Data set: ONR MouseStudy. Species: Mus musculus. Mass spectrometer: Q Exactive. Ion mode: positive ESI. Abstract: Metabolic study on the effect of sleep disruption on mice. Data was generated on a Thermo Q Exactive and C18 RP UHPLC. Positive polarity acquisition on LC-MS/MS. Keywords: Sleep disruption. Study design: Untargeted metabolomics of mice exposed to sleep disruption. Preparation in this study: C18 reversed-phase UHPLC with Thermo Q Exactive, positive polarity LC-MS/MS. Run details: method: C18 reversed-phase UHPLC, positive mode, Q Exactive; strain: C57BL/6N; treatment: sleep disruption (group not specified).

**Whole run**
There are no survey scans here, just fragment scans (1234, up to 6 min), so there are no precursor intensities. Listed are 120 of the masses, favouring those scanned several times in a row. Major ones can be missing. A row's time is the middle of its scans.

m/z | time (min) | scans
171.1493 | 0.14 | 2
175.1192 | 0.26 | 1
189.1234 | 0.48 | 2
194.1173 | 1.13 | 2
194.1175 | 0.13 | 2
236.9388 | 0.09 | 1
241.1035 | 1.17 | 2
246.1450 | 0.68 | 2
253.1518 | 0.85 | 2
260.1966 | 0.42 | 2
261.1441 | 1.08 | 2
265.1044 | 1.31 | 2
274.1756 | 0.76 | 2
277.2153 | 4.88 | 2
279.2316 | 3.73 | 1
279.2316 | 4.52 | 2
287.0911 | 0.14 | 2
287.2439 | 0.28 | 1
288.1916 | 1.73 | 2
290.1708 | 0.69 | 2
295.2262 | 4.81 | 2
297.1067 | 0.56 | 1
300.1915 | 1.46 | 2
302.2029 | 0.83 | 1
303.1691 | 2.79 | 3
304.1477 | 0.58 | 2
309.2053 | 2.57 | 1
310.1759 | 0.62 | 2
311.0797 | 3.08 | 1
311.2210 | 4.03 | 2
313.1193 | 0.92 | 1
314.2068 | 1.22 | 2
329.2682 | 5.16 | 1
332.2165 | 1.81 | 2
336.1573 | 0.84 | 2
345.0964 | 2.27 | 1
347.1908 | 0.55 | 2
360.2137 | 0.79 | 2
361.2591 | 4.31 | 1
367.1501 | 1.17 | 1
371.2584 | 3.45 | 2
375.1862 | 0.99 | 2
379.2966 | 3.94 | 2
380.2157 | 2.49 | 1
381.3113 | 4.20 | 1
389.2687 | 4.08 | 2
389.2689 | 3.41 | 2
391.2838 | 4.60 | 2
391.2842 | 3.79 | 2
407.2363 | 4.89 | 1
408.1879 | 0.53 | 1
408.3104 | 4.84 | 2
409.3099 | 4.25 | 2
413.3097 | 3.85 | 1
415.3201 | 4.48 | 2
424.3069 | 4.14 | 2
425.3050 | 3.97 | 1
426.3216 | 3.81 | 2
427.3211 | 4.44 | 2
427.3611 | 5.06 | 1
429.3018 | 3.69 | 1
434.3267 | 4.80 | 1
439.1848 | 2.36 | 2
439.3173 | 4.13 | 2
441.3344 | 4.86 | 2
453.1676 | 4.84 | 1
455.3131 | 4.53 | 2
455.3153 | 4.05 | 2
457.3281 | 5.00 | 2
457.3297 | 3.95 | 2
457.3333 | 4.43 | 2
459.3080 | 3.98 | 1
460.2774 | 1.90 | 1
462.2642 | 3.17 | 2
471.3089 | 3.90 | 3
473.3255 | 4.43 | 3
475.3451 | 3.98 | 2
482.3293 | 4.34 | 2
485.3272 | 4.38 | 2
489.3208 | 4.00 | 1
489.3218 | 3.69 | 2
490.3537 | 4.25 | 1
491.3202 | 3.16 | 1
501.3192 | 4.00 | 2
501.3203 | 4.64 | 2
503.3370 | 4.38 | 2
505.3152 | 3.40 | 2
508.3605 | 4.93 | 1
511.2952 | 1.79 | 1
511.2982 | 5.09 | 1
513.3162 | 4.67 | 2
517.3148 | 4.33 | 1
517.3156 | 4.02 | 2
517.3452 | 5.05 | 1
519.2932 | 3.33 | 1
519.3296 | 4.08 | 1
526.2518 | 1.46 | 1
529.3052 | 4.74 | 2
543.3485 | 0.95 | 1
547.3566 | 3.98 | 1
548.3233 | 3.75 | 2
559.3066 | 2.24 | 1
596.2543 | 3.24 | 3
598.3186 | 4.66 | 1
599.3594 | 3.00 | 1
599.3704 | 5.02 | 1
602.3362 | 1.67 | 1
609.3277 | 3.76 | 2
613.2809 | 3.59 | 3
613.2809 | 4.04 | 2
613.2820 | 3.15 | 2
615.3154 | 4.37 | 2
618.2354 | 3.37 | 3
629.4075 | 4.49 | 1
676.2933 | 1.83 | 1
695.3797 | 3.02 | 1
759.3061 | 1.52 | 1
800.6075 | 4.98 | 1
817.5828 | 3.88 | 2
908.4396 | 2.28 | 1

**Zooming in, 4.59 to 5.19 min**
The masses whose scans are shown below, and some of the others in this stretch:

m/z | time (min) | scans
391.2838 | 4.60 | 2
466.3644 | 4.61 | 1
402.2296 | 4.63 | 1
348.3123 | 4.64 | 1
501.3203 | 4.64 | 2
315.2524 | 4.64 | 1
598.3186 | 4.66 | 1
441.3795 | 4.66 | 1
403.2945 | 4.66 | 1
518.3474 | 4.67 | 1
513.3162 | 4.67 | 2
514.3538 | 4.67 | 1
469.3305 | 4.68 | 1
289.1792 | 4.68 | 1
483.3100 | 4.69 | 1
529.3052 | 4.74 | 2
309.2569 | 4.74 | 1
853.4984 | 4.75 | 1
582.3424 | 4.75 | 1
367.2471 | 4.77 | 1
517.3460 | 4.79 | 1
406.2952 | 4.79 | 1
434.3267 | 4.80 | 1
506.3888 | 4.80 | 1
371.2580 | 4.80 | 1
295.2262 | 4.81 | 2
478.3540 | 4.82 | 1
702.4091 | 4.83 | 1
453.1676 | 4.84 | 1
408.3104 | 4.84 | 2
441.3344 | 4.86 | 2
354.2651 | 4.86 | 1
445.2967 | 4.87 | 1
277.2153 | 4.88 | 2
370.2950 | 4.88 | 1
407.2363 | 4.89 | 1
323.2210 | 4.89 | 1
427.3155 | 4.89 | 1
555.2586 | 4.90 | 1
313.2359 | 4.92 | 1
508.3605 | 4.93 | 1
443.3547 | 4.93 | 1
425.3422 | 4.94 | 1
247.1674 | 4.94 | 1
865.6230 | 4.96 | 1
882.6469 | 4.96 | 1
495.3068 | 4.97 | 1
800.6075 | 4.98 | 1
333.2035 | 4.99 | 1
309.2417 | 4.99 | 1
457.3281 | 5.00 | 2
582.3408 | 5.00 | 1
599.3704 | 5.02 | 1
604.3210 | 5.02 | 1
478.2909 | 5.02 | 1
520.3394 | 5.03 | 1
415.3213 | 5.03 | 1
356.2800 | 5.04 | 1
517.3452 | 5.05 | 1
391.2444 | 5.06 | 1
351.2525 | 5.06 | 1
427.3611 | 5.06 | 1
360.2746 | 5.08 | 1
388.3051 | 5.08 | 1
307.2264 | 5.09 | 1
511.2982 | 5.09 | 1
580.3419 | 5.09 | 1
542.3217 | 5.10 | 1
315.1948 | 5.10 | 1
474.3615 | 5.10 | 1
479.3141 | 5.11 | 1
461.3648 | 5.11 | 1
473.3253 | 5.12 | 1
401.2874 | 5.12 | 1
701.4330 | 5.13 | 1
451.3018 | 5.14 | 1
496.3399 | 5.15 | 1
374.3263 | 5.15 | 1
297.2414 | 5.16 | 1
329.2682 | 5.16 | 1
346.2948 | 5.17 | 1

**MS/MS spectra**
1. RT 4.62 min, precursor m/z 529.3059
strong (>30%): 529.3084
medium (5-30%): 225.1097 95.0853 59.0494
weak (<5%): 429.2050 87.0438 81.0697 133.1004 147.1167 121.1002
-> By mass alone: 147.1167 C11H15+, 133.1004 C10H13+, 95.0853 C7H11+, 87.0438 C4H7O2+, 81.0697 C6H9+, 59.0494 C3H7O+.

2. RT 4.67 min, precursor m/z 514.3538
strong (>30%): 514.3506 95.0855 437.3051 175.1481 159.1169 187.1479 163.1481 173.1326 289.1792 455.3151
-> Ion formula probably C31H48NO5+. A better scan would help confirm this. Confidence 0.71.
Assigned peaks:
  95.0855 = C7H11+
  159.1169 = C12H15+
  163.1481 = C12H19+
  173.1326 = C13H17+
  175.1481 = C13H19+
  187.1479 = C14H19+
  289.1792 = C18H25O3+
  437.3051 = C29H41O3+ (C2H7NO2 lost)
  455.3151 = C29H43O4+ (C2H5NO lost)
  514.3506 = C31H48NO5+ (precursor)

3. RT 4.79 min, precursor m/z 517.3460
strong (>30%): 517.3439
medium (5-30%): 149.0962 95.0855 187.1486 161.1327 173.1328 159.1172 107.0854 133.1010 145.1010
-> By mass alone: 173.1328 C13H17+, 161.1327 C12H17+, 159.1172 C12H15+, 149.0962 C10H13O+, 145.1010 C11H13+, 133.1010 C10H13+, 107.0854 C8H11+, 95.0855 C7H11+. Ranked ion formulas (unconfirmed): C30H49N2O3S+ 0.22.

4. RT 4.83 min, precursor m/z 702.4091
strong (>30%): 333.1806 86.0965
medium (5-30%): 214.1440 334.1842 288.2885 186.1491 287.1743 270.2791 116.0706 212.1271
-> By mass alone: 116.0706 C5H10NO2+, 86.0965 C5H12N+. Commonly read as 86.0965 (leucine or isoleucine immonium), though other structures fit.

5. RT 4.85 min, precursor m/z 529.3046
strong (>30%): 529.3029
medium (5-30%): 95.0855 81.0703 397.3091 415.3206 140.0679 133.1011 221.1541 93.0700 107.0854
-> By mass alone: 133.1011 C10H13+, 107.0854 C8H11+, 95.0855 C7H11+, 93.0700 C7H9+, 81.0703 C6H9+.

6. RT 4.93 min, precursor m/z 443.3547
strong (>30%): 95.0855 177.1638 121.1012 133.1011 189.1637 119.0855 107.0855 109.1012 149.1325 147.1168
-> Likely formula C29H46O3 ([M+H]+, ion C29H47O3+). Confidence 0.87.
Assigned peaks:
  95.0855 = C7H11+
  107.0855 = C8H11+
  109.1012 = C8H13+
  119.0855 = C9H11+
  121.1012 = C9H13+
  133.1011 = C10H13+
  147.1168 = C11H15+
  149.1325 = C11H17+
  177.1638 = C13H21+
  189.1637 = C14H21+

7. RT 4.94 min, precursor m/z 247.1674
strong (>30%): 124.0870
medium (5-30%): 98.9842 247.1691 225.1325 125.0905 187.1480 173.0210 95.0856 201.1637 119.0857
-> Ion formula probably C12H19N6+. A better scan would help confirm this. Confidence 0.79.
Assigned peaks:
  95.0856 = C7H11+
  124.0870 = C6H10N3+
  247.1691 = C12H19N6+ (precursor)

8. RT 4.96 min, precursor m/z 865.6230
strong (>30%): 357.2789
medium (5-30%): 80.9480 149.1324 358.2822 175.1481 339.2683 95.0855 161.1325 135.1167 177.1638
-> Ion formula probably C50H86N2NaO8+. Another ion of the same compound would help confirm this. Confidence 0.69.
Assigned peaks:
  95.0855 = C7H11+
  135.1167 = C10H15+
  149.1324 = C11H17+
  161.1325 = C12H17+
  175.1481 = C13H19+
  177.1638 = C13H21+
  339.2683 = C24H35O+
  357.2789 = C24H37O2+

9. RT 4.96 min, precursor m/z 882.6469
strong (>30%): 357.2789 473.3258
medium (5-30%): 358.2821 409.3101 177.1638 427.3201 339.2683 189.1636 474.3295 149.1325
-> Ion formula probably C53H88NO9+. Confidence 0.54.
Assigned peaks:
  149.1325 = C11H17+
  177.1638 = C13H21+
  189.1636 = C14H21+
  339.2683 = C24H35O+
  357.2789 = C24H37O2+
  409.3101 = C28H41O2+
  427.3201 = C28H43O3+
  473.3258 = C29H45O5+

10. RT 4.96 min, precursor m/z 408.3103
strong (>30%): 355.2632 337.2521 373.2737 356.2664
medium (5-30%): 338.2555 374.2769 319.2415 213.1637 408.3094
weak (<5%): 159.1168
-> Tentatively 7alpha-hydroxy-3-oxo-5beta-cholan-24-oate, CC(CCC(=O)O)C1CCC2C3C(O)CC4CC(=O)CCC4(C)C3CCC12C or a related isomer (C24H38O4, [M+NH4]+). Confidence 0.68. Class: Steroids and steroid derivatives.
Assigned peaks:
  159.1168 = C12H15+
  213.1637 = C16H21+
  319.2415 = C24H31+
  337.2521 = C24H33O+
  355.2632 = C24H35O2+ (2 H2O + NH3 lost)
  373.2737 = C24H37O3+ (H2O + NH3 lost)
  408.3094 = C24H42NO4+ (precursor)

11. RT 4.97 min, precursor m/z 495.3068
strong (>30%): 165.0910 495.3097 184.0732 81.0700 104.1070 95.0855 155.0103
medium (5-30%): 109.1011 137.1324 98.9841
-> By mass alone: 137.1324 C10H17+, 109.1011 C8H13+, 104.1070 C5H14NO+, 95.0855 C7H11+, 81.0700 C6H9+. Commonly read as 104.1070 (choline), though other structures fit.

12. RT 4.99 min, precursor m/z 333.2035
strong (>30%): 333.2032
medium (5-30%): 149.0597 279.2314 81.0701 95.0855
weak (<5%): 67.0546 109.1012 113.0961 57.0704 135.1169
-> Ion formula probably C18H30NaO4+. Confidence 0.56.
Assigned peaks:
  57.0704 = C4H9+
  67.0546 = C5H7+
  81.0701 = C6H9+
  95.0855 = C7H11+
  109.1012 = C8H13+
  113.0961 = C7H13O+
  135.1169 = C10H15+
  149.0597 = C9H9O2+
  333.2032 = C18H30NaO4+ (precursor)

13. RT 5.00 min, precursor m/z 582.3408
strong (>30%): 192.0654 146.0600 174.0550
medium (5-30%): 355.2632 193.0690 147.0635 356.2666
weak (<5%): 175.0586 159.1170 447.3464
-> Likely formula C34H47NO7 ([M+H]+, ion C34H48NO7+). A better scan would help confirm this. Confidence 0.87.
Assigned peaks:
  146.0600 = C9H8NO+
  174.0550 = C10H8NO2+
  192.0654 = C10H10NO3+
  355.2632 = C24H35O2+
Possible structures for C34H47NO7 [M+H]+ (probability):
  CC(CCC(=O)O)C1CCC2C3C(O)CC4CC(OC(=O)CC5C(=O)Nc6ccccc65)CCC4(C)C3CC(O)C12C (in silico) (0.13)
  not listed (0.87)

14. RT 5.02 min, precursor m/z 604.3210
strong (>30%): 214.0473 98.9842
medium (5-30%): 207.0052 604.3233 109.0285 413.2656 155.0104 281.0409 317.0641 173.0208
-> Elutes with scan 13, and together they fit one molecule, C34H47NO7, as [M+H]+ there and [M+Na]+ here. So this ion is probably C34H47NNaO7+.
Assigned peaks:
  109.0285 = C6H5O2+
  173.0208 = C8H6NaO3+
  214.0473 = C10H9NNaO3+
  281.0409 = C14H10NaO5+
  413.2656 = C24H38NaO4+
  604.3233 = C34H47NNaO7+ (precursor)
Possible structures for C34H47NO7 [M+Na]+ (probability):
  CC(CCC(=O)O)C1CCC2C3C(O)CC4CC(OC(=O)CC5C(=O)Nc6ccccc65)CCC4(C)C3CC(O)C12C (in silico) (0.12)
  not listed (0.88)

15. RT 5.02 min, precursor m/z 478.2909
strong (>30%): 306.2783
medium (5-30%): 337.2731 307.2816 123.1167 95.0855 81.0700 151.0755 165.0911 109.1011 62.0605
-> Tentatively GP-NAE 18:2, CCCCCC=CCC=CCCCCCCCC(=O)NCCOP(=O)(O)OCC(O)CO or a related isomer (C23H44NO7P, [M+H]+). Confidence 0.54. Class: Glycerophospholipids.
Assigned peaks:
  62.0605 = C2H8NO+
  81.0700 = C6H9+
  95.0855 = C7H11+
  109.1011 = C8H13+
  123.1167 = C9H15+
  151.0755 = C9H11O2+
  165.0911 = C10H13O2+
  306.2783 = C20H36NO+
  337.2731 = C21H37O3+

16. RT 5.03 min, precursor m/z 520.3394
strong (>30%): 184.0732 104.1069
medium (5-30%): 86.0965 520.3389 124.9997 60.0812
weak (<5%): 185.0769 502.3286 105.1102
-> lysophosphatidylcholine; LPC 18:2; C26H50NO7P; [M+H]+.
Assigned peaks:
  60.0812 = C3H10N+
  86.0965 = C5H12N+
  104.1069 = C5H14NO+
  124.9997 = C2H6O4P+
  184.0732 = C5H15NO4P+
  520.3389 = C26H51NO7P+ (precursor)

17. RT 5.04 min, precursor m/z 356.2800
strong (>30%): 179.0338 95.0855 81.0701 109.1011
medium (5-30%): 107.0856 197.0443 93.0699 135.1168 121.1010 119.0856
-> Ion formula probably C20H38NO4+. Confidence 0.59.
Assigned peaks:
  81.0701 = C6H9+
  93.0699 = C7H9+
  95.0855 = C7H11+
  107.0856 = C8H11+
  109.1011 = C8H13+
  119.0856 = C9H11+
  121.1010 = C9H13+
  135.1168 = C10H15+

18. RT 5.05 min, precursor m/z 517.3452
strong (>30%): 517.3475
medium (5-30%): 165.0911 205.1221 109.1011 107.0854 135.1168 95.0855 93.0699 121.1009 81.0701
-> By mass alone: 135.1168 C10H15+, 121.1009 C9H13+, 109.1011 C8H13+, 107.0854 C8H11+, 95.0855 C7H11+, 93.0699 C7H9+, 81.0701 C6H9+.

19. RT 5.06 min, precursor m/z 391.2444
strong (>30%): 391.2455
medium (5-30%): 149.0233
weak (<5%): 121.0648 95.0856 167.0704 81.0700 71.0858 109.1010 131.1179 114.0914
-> Likely formula C21H36O5 ([M+Na]+, ion C21H36NaO5+). Confidence 0.90.
Assigned peaks:
  71.0858 = C5H11+
  81.0700 = C6H9+
  95.0856 = C7H11+
  109.1010 = C8H13+
  121.0648 = C8H9O+
  149.0233 = C8H5O3+
  167.0704 = C9H11O3+
  391.2455 = C21H36NaO5+ (precursor)

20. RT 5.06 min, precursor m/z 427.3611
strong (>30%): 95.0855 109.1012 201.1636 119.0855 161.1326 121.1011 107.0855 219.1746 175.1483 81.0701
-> By mass alone: 161.1326 C12H17+, 121.1011 C9H13+, 119.0855 C9H11+, 109.1012 C8H13+, 107.0855 C8H11+, 95.0855 C7H11+, 81.0701 C6H9+. Ranked ion formulas (unconfirmed): C26H51O2S+ 0.26.

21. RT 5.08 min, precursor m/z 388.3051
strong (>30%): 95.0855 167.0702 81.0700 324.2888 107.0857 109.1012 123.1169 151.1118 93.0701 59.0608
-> Ion formula probably C21H42NO5+. Another ion of the same compound would help confirm this. Confidence 0.76.
Assigned peaks:
  81.0700 = C6H9+
  93.0701 = C7H9+
  95.0855 = C7H11+
  107.0857 = C8H11+
  109.1012 = C8H13+
  123.1169 = C9H15+
  151.1118 = C10H15O+
  167.0702 = C9H11O3+
  324.2888 = C20H38NO2+ (CH2O2 + H2O lost)

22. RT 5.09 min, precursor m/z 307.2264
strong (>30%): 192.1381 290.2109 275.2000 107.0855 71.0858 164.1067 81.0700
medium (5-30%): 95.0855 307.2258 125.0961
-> The ion is C19H31O3+. Confidence 1.00.
Assigned peaks:
  71.0858 = C5H11+
  81.0700 = C6H9+
  95.0855 = C7H11+
  107.0855 = C8H11+
  125.0961 = C8H13O+
  275.2000 = C18H27O2+ (CH4O lost)
  307.2258 = C19H31O3+ (precursor)

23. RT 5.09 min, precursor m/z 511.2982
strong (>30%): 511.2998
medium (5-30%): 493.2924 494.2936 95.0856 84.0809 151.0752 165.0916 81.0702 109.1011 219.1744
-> By mass alone: 165.0916 C10H13O2+, 109.1011 C8H13+, 95.0856 C7H11+, 84.0809 C5H10N+, 81.0702 C6H9+. Commonly read as 84.0809 (lysine or pipecolate immonium), though other structures fit.

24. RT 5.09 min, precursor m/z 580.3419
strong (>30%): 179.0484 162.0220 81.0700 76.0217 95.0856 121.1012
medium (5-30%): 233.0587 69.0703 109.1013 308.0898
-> Likely formula C30H49N3O6S ([M+H]+, ion C30H50N3O6S+). Confidence 0.87. Class: Carboxylic acids and derivatives.
Assigned peaks:
  69.0703 = C5H9+
  76.0217 = C2H6NS+
  81.0700 = C6H9+
  95.0856 = C7H11+
  109.1013 = C8H13+
  121.1012 = C9H13+
  162.0220 = C5H8NO3S+
  308.0898 = C10H18N3O6S+
Possible structures for C30H49N3O6S [M+H]+ (probability):
  CC(C)=CCCC(C)=CCCC(C)=CCCC(C)=CCSCC(NC(=O)CCC(N)C(=O)O)C(=O)NCC(=O)O (0.47)
  CC(C)=CCCC(C)=CCCC(C)=CCCC(C)=CCNC(CCC(=O)NC(CS)C(=O)NCC(=O)O)C(=O)O (0.14)
  not listed (0.39)

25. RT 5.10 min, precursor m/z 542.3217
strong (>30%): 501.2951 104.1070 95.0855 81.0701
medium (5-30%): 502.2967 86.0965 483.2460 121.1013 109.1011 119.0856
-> Elutes with scan 16, and the two masses fit one molecule, C26H50NO7P, as [M+H]+ there and [M+Na]+ here. That would make the ion C26H50NNaO7P+.
Assigned peaks:
  81.0701 = C6H9+
  86.0965 = C5H12N+
  95.0855 = C7H11+
  104.1070 = C5H14NO+
  109.1011 = C8H13+
  119.0856 = C9H11+
  121.1013 = C9H13+
  483.2460 = C23H41NaO7P+ (C3H9N lost)

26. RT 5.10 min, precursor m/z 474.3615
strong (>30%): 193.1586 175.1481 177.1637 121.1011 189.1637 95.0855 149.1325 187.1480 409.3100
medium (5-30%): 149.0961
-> By mass alone: 149.1325 C11H17+, 149.0961 C10H13O+, 121.1011 C9H13+, 95.0855 C7H11+. Ranked ion formulas (unconfirmed): C26H52NO4S+ 0.48.

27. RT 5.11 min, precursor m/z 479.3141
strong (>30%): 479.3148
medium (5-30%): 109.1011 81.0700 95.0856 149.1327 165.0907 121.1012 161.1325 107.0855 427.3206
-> By mass alone: 161.1325 C12H17+, 149.1327 C11H17+, 121.1012 C9H13+, 109.1011 C8H13+, 107.0855 C8H11+, 95.0856 C7H11+, 81.0700 C6H9+.

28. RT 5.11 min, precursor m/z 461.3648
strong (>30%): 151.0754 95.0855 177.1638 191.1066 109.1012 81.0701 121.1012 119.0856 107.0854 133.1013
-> Likely formula C29H48O4 ([M+H]+, ion C29H49O4+). Confidence 0.72.
Assigned peaks:
  81.0701 = C6H9+
  95.0855 = C7H11+
  107.0854 = C8H11+
  109.1012 = C8H13+
  119.0856 = C9H11+
  121.1012 = C9H13+
  133.1013 = C10H13+
  151.0754 = C9H11O2+
  177.1638 = C13H21+
  191.1066 = C12H15O2+

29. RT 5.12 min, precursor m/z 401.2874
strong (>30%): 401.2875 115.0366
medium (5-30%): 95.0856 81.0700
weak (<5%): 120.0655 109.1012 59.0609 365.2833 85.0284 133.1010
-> Ion formula probably C20H42NaO6+. A better scan would help confirm this. Confidence 0.72.
Assigned peaks:
  81.0700 = C6H9+
  85.0284 = C4H5O2+
  95.0856 = C7H11+
  109.1012 = C8H13+
  115.0366 = C3H8NaO3+
  133.1010 = C10H13+
  401.2875 = C20H42NaO6+ (precursor)

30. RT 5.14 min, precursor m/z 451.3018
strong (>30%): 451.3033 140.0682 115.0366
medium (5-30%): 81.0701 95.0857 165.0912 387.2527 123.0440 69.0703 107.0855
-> Likely formula C24H44O6 ([M+Na]+, ion C24H44NaO6+). Confidence 0.71.
Assigned peaks:
  69.0703 = C5H9+
  81.0701 = C6H9+
  95.0857 = C7H11+
  107.0855 = C8H11+
  115.0366 = C3H8NaO3+
  123.0440 = C7H7O2+
  165.0912 = C10H13O2+
  451.3033 = C24H44NaO6+ (precursor)

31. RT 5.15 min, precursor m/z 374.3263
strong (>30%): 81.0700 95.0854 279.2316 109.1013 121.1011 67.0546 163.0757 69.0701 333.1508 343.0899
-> Likely formula C21H40O4 ([M+NH4]+, ion C21H44NO4+). Confidence 0.88.
Assigned peaks:
  67.0546 = C5H7+
  69.0701 = C5H9+
  81.0700 = C6H9+
  95.0854 = C7H11+
  109.1013 = C8H13+
  121.1011 = C9H13+
  279.2316 = C18H31O2+

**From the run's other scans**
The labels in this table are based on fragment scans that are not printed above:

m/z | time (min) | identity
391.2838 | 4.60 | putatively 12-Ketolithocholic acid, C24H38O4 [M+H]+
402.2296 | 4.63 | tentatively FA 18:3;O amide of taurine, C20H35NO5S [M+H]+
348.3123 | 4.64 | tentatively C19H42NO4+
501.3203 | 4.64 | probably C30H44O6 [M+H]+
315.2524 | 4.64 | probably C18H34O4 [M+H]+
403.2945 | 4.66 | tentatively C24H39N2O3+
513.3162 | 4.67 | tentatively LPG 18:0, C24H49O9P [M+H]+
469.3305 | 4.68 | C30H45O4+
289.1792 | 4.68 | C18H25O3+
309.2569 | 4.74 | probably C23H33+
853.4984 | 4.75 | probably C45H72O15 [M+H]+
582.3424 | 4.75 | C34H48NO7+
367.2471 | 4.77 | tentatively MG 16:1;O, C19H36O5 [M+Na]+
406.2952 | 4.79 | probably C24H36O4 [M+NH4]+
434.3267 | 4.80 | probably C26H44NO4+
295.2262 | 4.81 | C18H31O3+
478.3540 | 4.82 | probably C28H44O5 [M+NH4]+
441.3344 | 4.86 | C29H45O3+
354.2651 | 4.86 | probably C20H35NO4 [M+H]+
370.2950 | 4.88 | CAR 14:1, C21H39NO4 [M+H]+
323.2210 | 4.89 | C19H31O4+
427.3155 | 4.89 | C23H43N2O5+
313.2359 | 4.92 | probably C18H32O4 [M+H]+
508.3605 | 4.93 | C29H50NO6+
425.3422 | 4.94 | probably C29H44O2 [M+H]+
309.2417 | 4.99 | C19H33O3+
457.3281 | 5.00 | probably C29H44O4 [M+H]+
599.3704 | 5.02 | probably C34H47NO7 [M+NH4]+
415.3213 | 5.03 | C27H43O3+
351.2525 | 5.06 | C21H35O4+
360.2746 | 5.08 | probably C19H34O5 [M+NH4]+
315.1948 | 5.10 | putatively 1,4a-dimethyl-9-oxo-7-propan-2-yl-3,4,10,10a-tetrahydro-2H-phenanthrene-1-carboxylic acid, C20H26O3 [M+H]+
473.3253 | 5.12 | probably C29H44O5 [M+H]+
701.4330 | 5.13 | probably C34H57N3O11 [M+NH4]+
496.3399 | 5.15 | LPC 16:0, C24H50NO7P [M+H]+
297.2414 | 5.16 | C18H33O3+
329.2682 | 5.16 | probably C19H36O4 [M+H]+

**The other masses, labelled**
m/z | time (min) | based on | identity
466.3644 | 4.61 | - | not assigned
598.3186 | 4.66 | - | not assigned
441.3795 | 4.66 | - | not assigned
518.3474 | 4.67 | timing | probably [M+NH4]+ of the molecule that gives 501.3203 (C30H44O6)
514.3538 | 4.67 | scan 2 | tentatively C31H48NO5+
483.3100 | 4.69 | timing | probably [M+H-H2O]+ of the molecule that gives 501.3203 (C30H44O6)
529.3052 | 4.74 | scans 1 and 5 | not assigned
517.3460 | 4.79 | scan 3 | not assigned
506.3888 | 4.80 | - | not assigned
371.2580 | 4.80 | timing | probably [M+H-H2O]+ of the molecule that gives 406.2952 (C24H36O4)
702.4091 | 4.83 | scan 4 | not assigned
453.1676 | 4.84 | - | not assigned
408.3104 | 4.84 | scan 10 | tentatively 7alpha-hydroxy-3-oxo-5beta-cholan-24-oate or an isomer, C24H38O4 [M+NH4]+
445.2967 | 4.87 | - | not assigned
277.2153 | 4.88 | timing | probably [M+H-2H2O]+ of the molecule that gives 313.2359 (C18H32O4)
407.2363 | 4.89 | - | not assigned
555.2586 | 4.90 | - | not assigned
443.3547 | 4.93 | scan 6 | probably C29H46O3 [M+H]+
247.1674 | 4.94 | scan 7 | tentatively C12H19N6+
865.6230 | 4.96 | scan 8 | tentatively C50H86N2NaO8+
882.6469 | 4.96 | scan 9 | tentatively C53H88NO9+
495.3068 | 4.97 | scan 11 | not assigned
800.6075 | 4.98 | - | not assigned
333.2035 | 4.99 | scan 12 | tentatively C18H30NaO4+
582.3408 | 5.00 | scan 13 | probably C34H47NO7 [M+H]+
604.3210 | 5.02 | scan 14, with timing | probably [M+Na]+ of the molecule that gives 582.3408 (C34H47NO7)
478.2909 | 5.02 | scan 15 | tentatively GP-NAE 18:2 or an isomer, C23H44NO7P [M+H]+
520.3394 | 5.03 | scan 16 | LPC 18:2, C26H50NO7P [M+H]+
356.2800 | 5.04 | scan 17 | tentatively C20H38NO4+
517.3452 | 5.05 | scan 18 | not assigned
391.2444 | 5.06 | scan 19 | probably C21H36O5 [M+Na]+
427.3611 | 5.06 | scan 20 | not assigned
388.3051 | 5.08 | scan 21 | tentatively C21H42NO5+
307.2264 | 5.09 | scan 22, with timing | probably [M+H-2H2O]+ of the molecule that gives 360.2746 (C19H34O5)
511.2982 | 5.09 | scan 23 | not assigned
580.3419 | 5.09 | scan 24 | probably C30H49N3O6S [M+H]+
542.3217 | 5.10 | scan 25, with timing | probably [M+Na]+ of the molecule that gives 520.3394 (LPC 18:2)
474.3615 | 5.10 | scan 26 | not assigned
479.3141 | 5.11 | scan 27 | not assigned
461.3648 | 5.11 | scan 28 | probably C29H48O4 [M+H]+
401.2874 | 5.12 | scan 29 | tentatively C20H42NaO6+
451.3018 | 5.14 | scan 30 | probably C24H44O6 [M+Na]+
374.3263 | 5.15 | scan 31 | probably C21H40O4 [M+NH4]+
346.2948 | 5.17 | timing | probably [M+NH4]+ of the molecule that gives 329.2682 (C19H36O4)

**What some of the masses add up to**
- At 4.64 min, 3 masses probably come from one molecule, C30H44O6: 501.3203 [M+H]+, 518.3474 [M+NH4]+ and 483.3100 [M+H-H2O]+.
- At 4.79 min, 2 masses probably come from one molecule, C24H36O4: 406.2952 [M+NH4]+ and 371.2580 [M+H-H2O]+.
- At 4.92 min, 2 masses probably come from one molecule, C18H32O4: 313.2359 [M+H]+ and 277.2153 [M+H-2H2O]+.
- At 5.00 min, 2 masses probably come from one molecule, C34H47NO7: 582.3408 [M+H]+ and 604.3210 [M+Na]+.
- At 5.03 min, 2 masses probably come from one molecule, LPC 18:2 (C26H50NO7P): 520.3394 [M+H]+ and 542.3217 [M+Na]+.
- At 5.08 min, 2 masses probably come from one molecule, C19H34O5: 360.2746 [M+NH4]+ and 307.2264 [M+H-2H2O]+.
- At 5.16 min, 2 masses probably come from one molecule, C19H36O4: 329.2682 [M+H]+ and 346.2948 [M+NH4]+.